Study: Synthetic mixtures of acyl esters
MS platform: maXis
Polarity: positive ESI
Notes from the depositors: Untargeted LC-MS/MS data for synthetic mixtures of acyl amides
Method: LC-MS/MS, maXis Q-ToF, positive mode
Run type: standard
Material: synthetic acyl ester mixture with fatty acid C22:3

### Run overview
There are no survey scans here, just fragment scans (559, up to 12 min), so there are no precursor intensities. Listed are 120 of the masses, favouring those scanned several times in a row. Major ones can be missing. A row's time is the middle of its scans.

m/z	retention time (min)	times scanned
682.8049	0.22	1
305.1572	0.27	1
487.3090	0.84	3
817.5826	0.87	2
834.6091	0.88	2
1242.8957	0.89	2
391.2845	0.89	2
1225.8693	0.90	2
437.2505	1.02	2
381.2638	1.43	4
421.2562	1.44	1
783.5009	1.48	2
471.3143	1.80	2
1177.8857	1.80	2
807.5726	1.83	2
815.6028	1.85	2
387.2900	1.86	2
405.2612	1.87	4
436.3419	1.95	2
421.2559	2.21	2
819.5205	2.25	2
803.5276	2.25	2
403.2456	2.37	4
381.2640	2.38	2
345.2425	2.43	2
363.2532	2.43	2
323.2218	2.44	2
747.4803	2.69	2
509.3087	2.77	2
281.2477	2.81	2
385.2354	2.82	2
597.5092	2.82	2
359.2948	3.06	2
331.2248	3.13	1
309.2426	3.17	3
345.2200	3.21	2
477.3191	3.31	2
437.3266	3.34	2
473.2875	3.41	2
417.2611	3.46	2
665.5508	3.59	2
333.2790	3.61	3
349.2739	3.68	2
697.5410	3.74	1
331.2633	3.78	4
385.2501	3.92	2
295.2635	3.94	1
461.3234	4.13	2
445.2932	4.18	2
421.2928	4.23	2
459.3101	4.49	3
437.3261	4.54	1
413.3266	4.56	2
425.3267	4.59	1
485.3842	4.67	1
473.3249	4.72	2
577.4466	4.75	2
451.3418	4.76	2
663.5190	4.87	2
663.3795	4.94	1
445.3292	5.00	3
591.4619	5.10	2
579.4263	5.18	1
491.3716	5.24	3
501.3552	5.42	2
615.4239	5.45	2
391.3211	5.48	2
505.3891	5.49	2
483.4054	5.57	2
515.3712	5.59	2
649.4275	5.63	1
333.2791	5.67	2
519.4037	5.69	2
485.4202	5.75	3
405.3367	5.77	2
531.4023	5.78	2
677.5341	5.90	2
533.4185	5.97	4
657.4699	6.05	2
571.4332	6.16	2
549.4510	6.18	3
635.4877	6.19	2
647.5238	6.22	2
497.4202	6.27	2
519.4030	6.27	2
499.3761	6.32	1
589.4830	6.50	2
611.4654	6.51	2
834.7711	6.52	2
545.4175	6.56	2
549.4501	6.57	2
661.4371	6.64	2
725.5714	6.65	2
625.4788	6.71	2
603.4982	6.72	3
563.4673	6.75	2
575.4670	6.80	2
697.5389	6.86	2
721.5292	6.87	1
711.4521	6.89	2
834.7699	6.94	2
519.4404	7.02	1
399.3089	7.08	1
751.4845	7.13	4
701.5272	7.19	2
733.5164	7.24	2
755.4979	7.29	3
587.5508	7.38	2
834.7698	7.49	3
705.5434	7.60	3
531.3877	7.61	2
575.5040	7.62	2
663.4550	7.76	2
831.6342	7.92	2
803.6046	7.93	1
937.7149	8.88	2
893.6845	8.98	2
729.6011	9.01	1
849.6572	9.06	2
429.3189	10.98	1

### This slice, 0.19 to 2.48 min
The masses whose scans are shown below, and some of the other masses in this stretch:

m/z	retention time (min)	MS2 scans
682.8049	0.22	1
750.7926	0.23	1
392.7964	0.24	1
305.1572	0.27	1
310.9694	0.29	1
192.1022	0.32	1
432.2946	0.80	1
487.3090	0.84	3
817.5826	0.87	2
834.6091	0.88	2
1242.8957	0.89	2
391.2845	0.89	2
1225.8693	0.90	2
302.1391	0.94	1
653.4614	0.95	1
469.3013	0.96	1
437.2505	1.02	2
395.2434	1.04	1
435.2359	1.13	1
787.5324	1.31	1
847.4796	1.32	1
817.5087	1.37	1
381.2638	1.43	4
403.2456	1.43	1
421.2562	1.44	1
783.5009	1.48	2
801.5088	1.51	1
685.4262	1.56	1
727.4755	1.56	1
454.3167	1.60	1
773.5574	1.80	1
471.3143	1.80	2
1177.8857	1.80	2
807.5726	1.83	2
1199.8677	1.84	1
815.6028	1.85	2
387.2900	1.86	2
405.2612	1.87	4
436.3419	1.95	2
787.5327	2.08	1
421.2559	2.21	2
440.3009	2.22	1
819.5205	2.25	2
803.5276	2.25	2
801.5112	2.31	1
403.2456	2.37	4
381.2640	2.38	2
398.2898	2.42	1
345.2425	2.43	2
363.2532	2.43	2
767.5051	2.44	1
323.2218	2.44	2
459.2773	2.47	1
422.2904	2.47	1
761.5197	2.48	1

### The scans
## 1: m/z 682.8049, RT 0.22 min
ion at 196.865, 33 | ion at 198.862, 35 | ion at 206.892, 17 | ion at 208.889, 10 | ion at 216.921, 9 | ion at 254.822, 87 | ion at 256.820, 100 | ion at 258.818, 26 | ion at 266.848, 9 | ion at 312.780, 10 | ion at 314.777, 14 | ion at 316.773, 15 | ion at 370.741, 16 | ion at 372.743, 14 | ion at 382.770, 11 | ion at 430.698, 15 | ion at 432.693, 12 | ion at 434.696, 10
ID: Likely inorganic or metal-containing ion.

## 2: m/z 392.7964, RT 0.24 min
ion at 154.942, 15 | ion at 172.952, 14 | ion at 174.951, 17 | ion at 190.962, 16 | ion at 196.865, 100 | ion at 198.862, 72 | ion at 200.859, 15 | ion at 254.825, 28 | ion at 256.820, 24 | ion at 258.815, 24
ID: Likely inorganic or metal-containing ion.

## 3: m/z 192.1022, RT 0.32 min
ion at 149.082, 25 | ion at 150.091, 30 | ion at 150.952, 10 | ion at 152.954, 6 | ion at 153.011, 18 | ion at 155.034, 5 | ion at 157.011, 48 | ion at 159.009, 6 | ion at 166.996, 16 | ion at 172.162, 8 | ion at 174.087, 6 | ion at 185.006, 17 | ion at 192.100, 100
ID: Ion formula probably C11H14NO2+. The call may need more than this one scan.

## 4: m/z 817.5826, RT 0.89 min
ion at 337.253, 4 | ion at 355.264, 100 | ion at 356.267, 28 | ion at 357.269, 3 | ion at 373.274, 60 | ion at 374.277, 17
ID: Composition C48H81O10+; not identified further. Class: Steroids and steroid derivatives.
Peaks:
337.253 = C24H33O+
355.264 = C24H35O2+
373.274 = C24H37O3+

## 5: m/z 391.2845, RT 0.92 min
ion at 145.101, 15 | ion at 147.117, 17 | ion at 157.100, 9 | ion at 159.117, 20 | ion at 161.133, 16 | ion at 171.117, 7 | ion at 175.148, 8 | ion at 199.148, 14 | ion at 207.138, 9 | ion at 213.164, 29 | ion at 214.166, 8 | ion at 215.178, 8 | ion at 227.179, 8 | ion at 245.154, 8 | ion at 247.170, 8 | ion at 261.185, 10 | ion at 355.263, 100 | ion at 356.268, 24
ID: cholic acid, C24H40O5, [M+H-H2O]+, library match (level 2). SMILES CC(CCC(=O)O)C1CCC2C3C(O)CC4CC(O)CCC4(C)C3CC(O)C12C The spectrum does not separate it from CC(CCC(=O)O)C1CCC2(O)C3C(O)CC4CC(O)CCC4(C)C3CCC12C. Belongs to Lipids and lipid-like molecules / Steroids and steroid derivatives.
Peaks:
157.100 = C12H13+
171.117 = C13H15+
175.148 = C13H19+
199.148 = C15H19+
207.138 = C13H19O2+
213.164 = C16H21+
215.178 = C16H23+
227.179 = C17H23+
245.154 = C16H21O2+
261.185 = C17H25O2+
355.263 = C24H35O2+ loss of 2 H2O

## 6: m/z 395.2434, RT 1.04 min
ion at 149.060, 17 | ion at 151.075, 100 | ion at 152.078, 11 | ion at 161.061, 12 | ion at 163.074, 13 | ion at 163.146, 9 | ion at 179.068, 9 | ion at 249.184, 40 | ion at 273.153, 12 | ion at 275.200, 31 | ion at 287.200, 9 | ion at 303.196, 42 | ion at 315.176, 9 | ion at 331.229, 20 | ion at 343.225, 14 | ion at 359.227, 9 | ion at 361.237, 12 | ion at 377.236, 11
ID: Likely formula C22H34O6 ([M+H]+, ion C22H35O6+).
Peaks:
149.060 = C9H9O2+
151.075 = C9H11O2+
163.074 = C10H11O2+
249.184 = C16H25O2+
275.200 = C18H27O2+
287.200 = C19H27O2+
Possible structures for C22H34O6 [M+H]+ (probability):
CCCCCCCOc1ccc(C(C)C(C)(C(=O)OC)C(=O)OC)cc1OC (0.08)
Cytosporic acid, CCCCC(C)C1=C(O)C(=O)C2CC(C)CC(C(=O)O)C2C1(C)C(=O)CCO (0.08)
CCCCCC(CC(CCc1ccc(OC)c(OC)c1)OC(C)=O)OC(C)=O (0.05)
other (0.79)

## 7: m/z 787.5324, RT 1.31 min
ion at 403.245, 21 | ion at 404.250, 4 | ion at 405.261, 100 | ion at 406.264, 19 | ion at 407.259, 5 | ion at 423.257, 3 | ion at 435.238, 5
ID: Ion formula probably C44H76NaO10+.
Peaks:
403.245 = C22H36NaO5+
405.261 = C22H38NaO5+
435.238 = C24H35O7+

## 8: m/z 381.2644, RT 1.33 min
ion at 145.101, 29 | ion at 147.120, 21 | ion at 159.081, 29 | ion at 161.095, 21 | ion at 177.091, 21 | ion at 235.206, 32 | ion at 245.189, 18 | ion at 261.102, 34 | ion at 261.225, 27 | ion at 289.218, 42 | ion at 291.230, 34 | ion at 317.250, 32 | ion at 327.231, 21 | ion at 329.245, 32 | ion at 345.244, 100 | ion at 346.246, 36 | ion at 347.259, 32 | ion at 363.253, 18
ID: Likely formula C22H36O5 ([M+H]+, ion C22H37O5+).

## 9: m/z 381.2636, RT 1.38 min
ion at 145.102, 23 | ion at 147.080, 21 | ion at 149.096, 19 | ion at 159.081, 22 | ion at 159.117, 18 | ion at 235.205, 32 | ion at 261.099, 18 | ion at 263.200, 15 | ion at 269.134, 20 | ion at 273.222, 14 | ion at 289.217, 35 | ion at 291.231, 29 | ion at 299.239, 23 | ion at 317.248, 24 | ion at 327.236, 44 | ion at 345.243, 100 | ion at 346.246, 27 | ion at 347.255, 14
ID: Likely formula C22H36O5 ([M+H]+, ion C22H37O5+).
Peaks:
147.080 = C10H11O+
149.096 = C10H13O+
159.081 = C11H11O+
235.205 = C16H27O+
263.200 = C17H27O2+
273.222 = C19H29O+
289.217 = C19H29O2+ loss of C3H8O3
291.231 = C19H31O2+ loss of C3H6O3
345.243 = C22H33O3+ loss of 2 H2O
Possible structures for C22H36O5 [M+H]+ (probability):
Limaprost, CCCCC(C)CC(O)C=CC1C(O)CC(=O)C1CCCCC=CC(=O)O (0.10)
other (0.90)

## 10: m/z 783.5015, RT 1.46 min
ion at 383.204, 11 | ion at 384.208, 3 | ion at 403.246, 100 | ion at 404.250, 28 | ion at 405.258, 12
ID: Appears at about the same time as scan 8, and together they fit one molecule, C22H36O5, as [M+H]+ there and [2M+Na]+ here. So this ion is probably C44H72NaO10+.
Peaks:
383.204 = C18H32NaO7+
403.246 = C22H36NaO5+
405.258 = C31H33+

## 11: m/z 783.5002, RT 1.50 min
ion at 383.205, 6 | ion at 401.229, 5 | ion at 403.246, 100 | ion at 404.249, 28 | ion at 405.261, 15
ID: Elutes with scan 8, and the two masses fit one molecule, C22H36O5, as [M+H]+ there and [2M+Na]+ here. That would make the ion C44H72NaO10+.
Peaks:
383.205 = C20H31O7+
401.229 = C22H34NaO5+
403.246 = C22H36NaO5+
405.261 = C22H38NaO5+

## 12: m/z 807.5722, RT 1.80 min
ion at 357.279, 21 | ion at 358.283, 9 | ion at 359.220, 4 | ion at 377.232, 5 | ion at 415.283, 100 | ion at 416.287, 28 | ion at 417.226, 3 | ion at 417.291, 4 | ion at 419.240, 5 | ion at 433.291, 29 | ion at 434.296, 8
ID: Composition C48H80NaO8+; not identified further. Class: Steroids and steroid derivatives.
Peaks:
357.279 = C24H37O2+
359.220 = C22H31O4+
377.232 = C22H33O5+
415.283 = C26H39O4+
419.240 = C22H36NaO6+
433.291 = C24H42NaO5+

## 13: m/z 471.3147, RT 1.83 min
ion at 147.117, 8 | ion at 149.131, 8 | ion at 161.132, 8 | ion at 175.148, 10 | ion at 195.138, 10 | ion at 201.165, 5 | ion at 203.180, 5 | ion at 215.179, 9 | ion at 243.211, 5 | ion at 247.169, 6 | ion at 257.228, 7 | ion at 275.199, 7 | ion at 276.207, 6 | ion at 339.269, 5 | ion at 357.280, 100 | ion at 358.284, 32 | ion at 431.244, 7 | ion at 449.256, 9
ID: No confident match or formula.

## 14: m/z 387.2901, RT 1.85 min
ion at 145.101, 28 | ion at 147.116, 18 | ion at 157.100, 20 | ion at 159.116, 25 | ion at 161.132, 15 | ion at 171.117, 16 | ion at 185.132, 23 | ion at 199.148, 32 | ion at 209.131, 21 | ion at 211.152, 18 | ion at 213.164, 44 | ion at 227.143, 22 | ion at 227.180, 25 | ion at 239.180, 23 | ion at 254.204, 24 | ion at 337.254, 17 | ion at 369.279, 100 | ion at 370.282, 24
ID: Likely Cholic Acid, Methyl Ester, COC(=O)CCC(C)C1CCC2C3C(O)CC4CC(O)CCC4(C)C3CC(O)C12C or a close isomer (C25H42O5, [M+H-2H2O]+). Class: Steroids and steroid derivatives.
Peaks:
171.117 = C13H15+
185.132 = C14H17+
199.148 = C15H19+
213.164 = C16H21+
227.143 = C16H19O+
227.180 = C17H23+
239.180 = C18H23+
369.279 = C25H37O2+ loss of H2O
Possible structures for C25H42O5 [M+H-2H2O]+ (probability):
Cholic Acid, Methyl Ester, COC(=O)CCC(C)C1CCC2C3C(O)CC4CC(O)CCC4(C)C3CC(O)C12C (0.23)
other (0.77)

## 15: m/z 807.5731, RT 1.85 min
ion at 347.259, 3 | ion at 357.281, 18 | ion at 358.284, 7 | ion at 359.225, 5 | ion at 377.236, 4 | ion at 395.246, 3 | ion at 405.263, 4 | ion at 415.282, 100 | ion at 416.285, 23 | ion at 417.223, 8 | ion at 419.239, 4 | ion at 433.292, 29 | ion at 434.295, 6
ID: Composition C48H80NaO8+; not identified further. Class: Steroids and steroid derivatives.
Peaks:
405.263 = C24H37O5+
415.282 = C24H40NaO4+
419.239 = C22H36NaO6+
433.292 = C24H42NaO5+

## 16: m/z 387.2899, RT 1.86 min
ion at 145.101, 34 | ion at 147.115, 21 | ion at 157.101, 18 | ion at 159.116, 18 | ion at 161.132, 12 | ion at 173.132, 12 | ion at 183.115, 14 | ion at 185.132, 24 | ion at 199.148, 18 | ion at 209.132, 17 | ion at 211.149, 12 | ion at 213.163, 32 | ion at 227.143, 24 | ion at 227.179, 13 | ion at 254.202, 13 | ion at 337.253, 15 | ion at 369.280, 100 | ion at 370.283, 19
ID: Composition C25H39O3+; not identified further. Class: Steroids and steroid derivatives.
Peaks:
157.101 = C12H13+
173.132 = C13H17+
185.132 = C14H17+
199.148 = C15H19+
209.132 = C16H17+
213.163 = C16H21+
227.143 = C16H19O+
227.179 = C17H23+
254.202 = C19H26+•
337.253 = C24H33O+

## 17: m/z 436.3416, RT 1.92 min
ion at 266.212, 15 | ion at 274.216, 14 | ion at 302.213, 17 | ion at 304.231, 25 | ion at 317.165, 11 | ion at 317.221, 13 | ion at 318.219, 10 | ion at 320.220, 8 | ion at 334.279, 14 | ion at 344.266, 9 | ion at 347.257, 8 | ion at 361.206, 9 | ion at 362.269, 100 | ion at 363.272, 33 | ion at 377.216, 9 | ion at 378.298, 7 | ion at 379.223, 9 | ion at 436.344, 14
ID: Ion formula probably C26H46NO4+. A better scan would help confirm this.
Peaks:
266.212 = C16H28NO2+
274.216 = C18H28NO+
318.219 = C20H30O3+•
347.257 = C22H35O3+ loss of C4H11NO
362.269 = C22H36NO3+ loss of C4H10O
436.344 = C26H46NO4+ precursor

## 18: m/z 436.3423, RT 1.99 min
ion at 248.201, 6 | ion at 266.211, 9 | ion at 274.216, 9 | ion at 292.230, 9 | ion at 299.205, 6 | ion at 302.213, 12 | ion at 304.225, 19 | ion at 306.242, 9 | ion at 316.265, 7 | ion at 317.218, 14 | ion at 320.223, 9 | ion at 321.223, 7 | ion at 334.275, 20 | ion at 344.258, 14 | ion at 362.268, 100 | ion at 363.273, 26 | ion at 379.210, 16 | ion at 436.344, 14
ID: Composition C26H46NO4+; not identified further.
Peaks:
248.201 = C16H26NO+
266.211 = C16H28NO2+
274.216 = C18H28NO+
306.242 = C19H32NO2+
320.223 = C19H30NO3+
334.275 = C21H36NO2+
362.268 = C22H36NO3+ loss of C4H10O
436.344 = C26H46NO4+ precursor

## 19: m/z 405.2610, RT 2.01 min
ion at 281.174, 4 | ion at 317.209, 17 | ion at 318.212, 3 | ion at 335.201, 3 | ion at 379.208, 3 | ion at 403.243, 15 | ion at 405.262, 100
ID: Composition C22H38NaO5+; not identified further.

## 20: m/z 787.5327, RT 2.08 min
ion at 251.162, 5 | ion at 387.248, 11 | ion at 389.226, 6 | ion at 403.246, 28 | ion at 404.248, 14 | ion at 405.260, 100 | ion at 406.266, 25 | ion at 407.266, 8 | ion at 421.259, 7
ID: Ion formula probably C44H76NaO10+.
Peaks:
251.162 = C13H24NaO3+
389.226 = C30H29+
403.246 = C22H36NaO5+
404.248 = C31H32+•
405.260 = C22H38NaO5+
421.259 = C24H37O6+

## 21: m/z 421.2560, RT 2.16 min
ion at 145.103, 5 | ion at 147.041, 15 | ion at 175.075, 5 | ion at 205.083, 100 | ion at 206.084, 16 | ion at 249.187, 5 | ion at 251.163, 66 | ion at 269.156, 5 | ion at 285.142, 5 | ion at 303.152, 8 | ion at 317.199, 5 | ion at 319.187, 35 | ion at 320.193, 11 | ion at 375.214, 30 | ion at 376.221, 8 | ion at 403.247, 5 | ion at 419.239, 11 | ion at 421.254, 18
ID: Precursor loses C2H6O to 375.214.

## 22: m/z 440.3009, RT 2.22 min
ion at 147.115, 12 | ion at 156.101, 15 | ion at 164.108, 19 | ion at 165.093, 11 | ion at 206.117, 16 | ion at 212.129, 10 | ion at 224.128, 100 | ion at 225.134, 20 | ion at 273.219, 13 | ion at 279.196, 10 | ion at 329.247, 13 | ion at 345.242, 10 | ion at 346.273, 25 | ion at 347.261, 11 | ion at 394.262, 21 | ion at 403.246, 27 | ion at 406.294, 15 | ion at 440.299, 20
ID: Ion formula probably C24H42NO6+.
Peaks:
156.101 = C8H14NO2+
206.117 = C12H16NO2+
212.129 = C11H18NO3+
224.128 = C12H18NO3+
279.196 = C17H27O3+
329.247 = C22H33O2+
345.242 = C22H33O3+
346.273 = C22H36NO2+ loss of C2H6O4
440.299 = C24H42NO6+ precursor

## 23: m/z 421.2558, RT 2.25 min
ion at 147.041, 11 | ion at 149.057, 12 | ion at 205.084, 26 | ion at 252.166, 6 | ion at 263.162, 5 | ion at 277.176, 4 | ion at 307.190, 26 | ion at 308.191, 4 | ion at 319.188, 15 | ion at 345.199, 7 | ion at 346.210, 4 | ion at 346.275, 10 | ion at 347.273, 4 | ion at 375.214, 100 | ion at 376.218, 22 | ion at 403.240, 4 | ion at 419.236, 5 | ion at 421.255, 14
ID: Ion formula probably C22H38NaO6+. This ion alone may not settle the call.
Peaks:
147.041 = C7H8NaO2+
149.057 = C7H10NaO2+
205.084 = C10H14NaO3+
263.162 = C14H24NaO3+
307.190 = C18H27O4+
319.188 = C17H28NaO4+
375.214 = C20H32NaO5+ loss of C2H6O
421.255 = C22H38NaO6+ precursor

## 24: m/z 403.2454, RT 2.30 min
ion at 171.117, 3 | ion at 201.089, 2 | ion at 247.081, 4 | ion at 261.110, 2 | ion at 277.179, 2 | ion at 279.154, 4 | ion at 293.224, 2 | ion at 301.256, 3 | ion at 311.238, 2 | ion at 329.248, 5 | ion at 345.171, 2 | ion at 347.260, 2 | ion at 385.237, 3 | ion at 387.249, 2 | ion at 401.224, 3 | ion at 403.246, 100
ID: Likely formula C22H36O5 ([M+Na]+, ion C22H36NaO5+).

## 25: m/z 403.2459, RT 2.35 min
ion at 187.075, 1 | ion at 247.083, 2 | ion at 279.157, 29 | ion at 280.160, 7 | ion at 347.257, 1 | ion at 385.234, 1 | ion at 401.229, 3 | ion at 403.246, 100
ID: Likely formula C22H36O5 ([M+Na]+, ion C22H36NaO5+).
Peaks:
279.157 = C14H24NaO4+
403.246 = C22H36NaO5+ precursor

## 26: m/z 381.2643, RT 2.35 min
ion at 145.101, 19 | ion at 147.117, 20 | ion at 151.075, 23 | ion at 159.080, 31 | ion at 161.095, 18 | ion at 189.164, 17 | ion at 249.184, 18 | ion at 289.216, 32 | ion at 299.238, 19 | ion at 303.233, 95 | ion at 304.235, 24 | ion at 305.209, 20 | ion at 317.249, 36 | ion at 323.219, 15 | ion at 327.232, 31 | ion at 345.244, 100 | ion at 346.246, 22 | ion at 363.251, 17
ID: Appears at about the same time as scan 24, and together they fit one molecule, C22H36O5, as [M+Na]+ there and [M+H]+ here. That would make the ion C22H37O5+.

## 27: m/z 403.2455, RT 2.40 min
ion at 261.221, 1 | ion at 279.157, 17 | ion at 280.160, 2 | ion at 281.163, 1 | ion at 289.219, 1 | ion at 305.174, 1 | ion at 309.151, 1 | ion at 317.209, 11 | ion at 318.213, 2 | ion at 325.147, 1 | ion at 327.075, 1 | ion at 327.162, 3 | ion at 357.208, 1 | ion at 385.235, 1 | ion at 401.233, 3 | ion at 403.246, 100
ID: Likely formula C22H36O5 ([M+Na]+, ion C22H36NaO5+).
Peaks:
279.157 = C14H24NaO4+
317.209 = C18H30NaO3+ loss of C4H6O2
385.235 = C22H34NaO4+ loss of H2O
403.246 = C22H36NaO5+ precursor

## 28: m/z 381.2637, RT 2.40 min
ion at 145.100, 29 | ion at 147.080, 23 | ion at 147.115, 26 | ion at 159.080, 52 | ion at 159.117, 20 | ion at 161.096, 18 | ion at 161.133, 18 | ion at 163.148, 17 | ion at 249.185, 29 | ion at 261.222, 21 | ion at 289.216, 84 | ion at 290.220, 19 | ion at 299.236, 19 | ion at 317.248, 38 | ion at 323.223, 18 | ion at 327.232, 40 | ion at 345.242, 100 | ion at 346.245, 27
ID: Elutes with scan 24, and together they fit one molecule, C22H36O5, as [M+Na]+ there and [M+H]+ here. The ion is then C22H37O5+.
Peaks:
147.080 = C10H11O+
159.080 = C11H11O+
161.096 = C11H13O+
249.185 = C16H25O2+
261.222 = C18H29O+
289.216 = C19H29O2+ loss of C3H8O3
299.236 = C21H31O+
317.248 = C21H33O2+ loss of CH2O2 + H2O
327.232 = C22H31O2+ loss of 3 H2O
345.242 = C22H33O3+ loss of 2 H2O

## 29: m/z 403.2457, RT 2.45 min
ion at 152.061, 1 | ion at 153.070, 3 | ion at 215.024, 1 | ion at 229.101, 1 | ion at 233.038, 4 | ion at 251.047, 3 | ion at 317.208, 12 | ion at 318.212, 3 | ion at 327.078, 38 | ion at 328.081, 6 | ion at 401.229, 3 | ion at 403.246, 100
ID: Composition C22H36NaO5+; not identified further. A better scan would help confirm this.

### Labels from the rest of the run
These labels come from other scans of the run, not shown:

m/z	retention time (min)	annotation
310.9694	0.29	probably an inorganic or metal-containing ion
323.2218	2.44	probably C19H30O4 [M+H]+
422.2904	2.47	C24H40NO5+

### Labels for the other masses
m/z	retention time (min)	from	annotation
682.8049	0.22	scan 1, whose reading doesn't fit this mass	no label
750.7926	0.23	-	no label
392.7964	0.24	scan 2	probably an inorganic or metal-containing ion
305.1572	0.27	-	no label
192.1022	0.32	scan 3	tentatively C11H14NO2+
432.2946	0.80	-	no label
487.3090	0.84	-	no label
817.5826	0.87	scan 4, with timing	probably [2M+H]+ of the molecule that gives 391.2845 (putatively cholic acid or an isomer)
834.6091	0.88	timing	probably [2M+NH4]+ of the molecule that gives 391.2845 (putatively cholic acid or an isomer)
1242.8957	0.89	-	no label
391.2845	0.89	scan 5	putatively cholic acid or an isomer, C24H40O5 [M+H-H2O]+
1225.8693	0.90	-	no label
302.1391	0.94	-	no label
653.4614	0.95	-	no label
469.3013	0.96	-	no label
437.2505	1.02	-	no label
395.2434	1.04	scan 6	probably C22H34O6 [M+H]+
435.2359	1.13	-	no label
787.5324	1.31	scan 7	tentatively C44H76NaO10+
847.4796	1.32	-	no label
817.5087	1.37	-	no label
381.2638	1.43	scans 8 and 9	probably C22H36O5 [M+H]+
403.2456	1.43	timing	probably [M+Na]+ of the molecule that gives 381.2638 (C22H36O5)
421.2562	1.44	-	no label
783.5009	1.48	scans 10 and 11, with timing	probably [2M+Na]+ of the molecule that gives 381.2638 (C22H36O5)
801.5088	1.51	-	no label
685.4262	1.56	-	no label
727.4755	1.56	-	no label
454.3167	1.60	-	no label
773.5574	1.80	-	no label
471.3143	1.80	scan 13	no label
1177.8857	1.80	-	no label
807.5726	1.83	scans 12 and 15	C48H80NaO8+
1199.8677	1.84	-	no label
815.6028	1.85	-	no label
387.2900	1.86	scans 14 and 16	likely Cholic Acid, Methyl Ester or an isomer, C25H42O5 [M+H-2H2O]+
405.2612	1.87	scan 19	probably C22H38NaO5+
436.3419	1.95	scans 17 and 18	tentatively C26H46NO4+
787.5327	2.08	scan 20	tentatively C44H76NaO10+
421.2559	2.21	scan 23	tentatively C22H38NaO6+
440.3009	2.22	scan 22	tentatively C24H42NO6+
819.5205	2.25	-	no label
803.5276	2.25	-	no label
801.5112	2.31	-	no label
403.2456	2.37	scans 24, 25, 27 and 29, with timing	probably [M+Na]+ of the molecule that gives 381.2640 (C22H36O5)
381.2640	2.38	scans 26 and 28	probably C22H36O5 [M+H]+
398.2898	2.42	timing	probably [M+NH4]+ of the molecule that gives 381.2640 (C22H36O5)
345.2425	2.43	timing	probably [M+H-2H2O]+ of the molecule that gives 381.2640 (C22H36O5)
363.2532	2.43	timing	probably [M+H-H2O]+ of the molecule that gives 381.2640 (C22H36O5)
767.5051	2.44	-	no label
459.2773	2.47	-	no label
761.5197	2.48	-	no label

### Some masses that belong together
- At 0.89 min, 3 masses probably come from one molecule, putatively cholic acid or an isomer (C24H40O5): 391.2845 [M+H-H2O]+, 817.5826 [2M+H]+ and 834.6091 [2M+NH4]+.
- At 1.43 min, 3 masses probably come from one molecule, C22H36O5: 381.2638 [M+H]+, 403.2456 [M+Na]+ and 783.5009 [2M+Na]+.
- At 2.38 min, 5 masses probably come from one molecule, C22H36O5: 381.2640 [M+H]+, 403.2456 [M+Na]+, 398.2898 [M+NH4]+, 363.2532 [M+H-H2O]+ and 345.2425 [M+H-2H2O]+.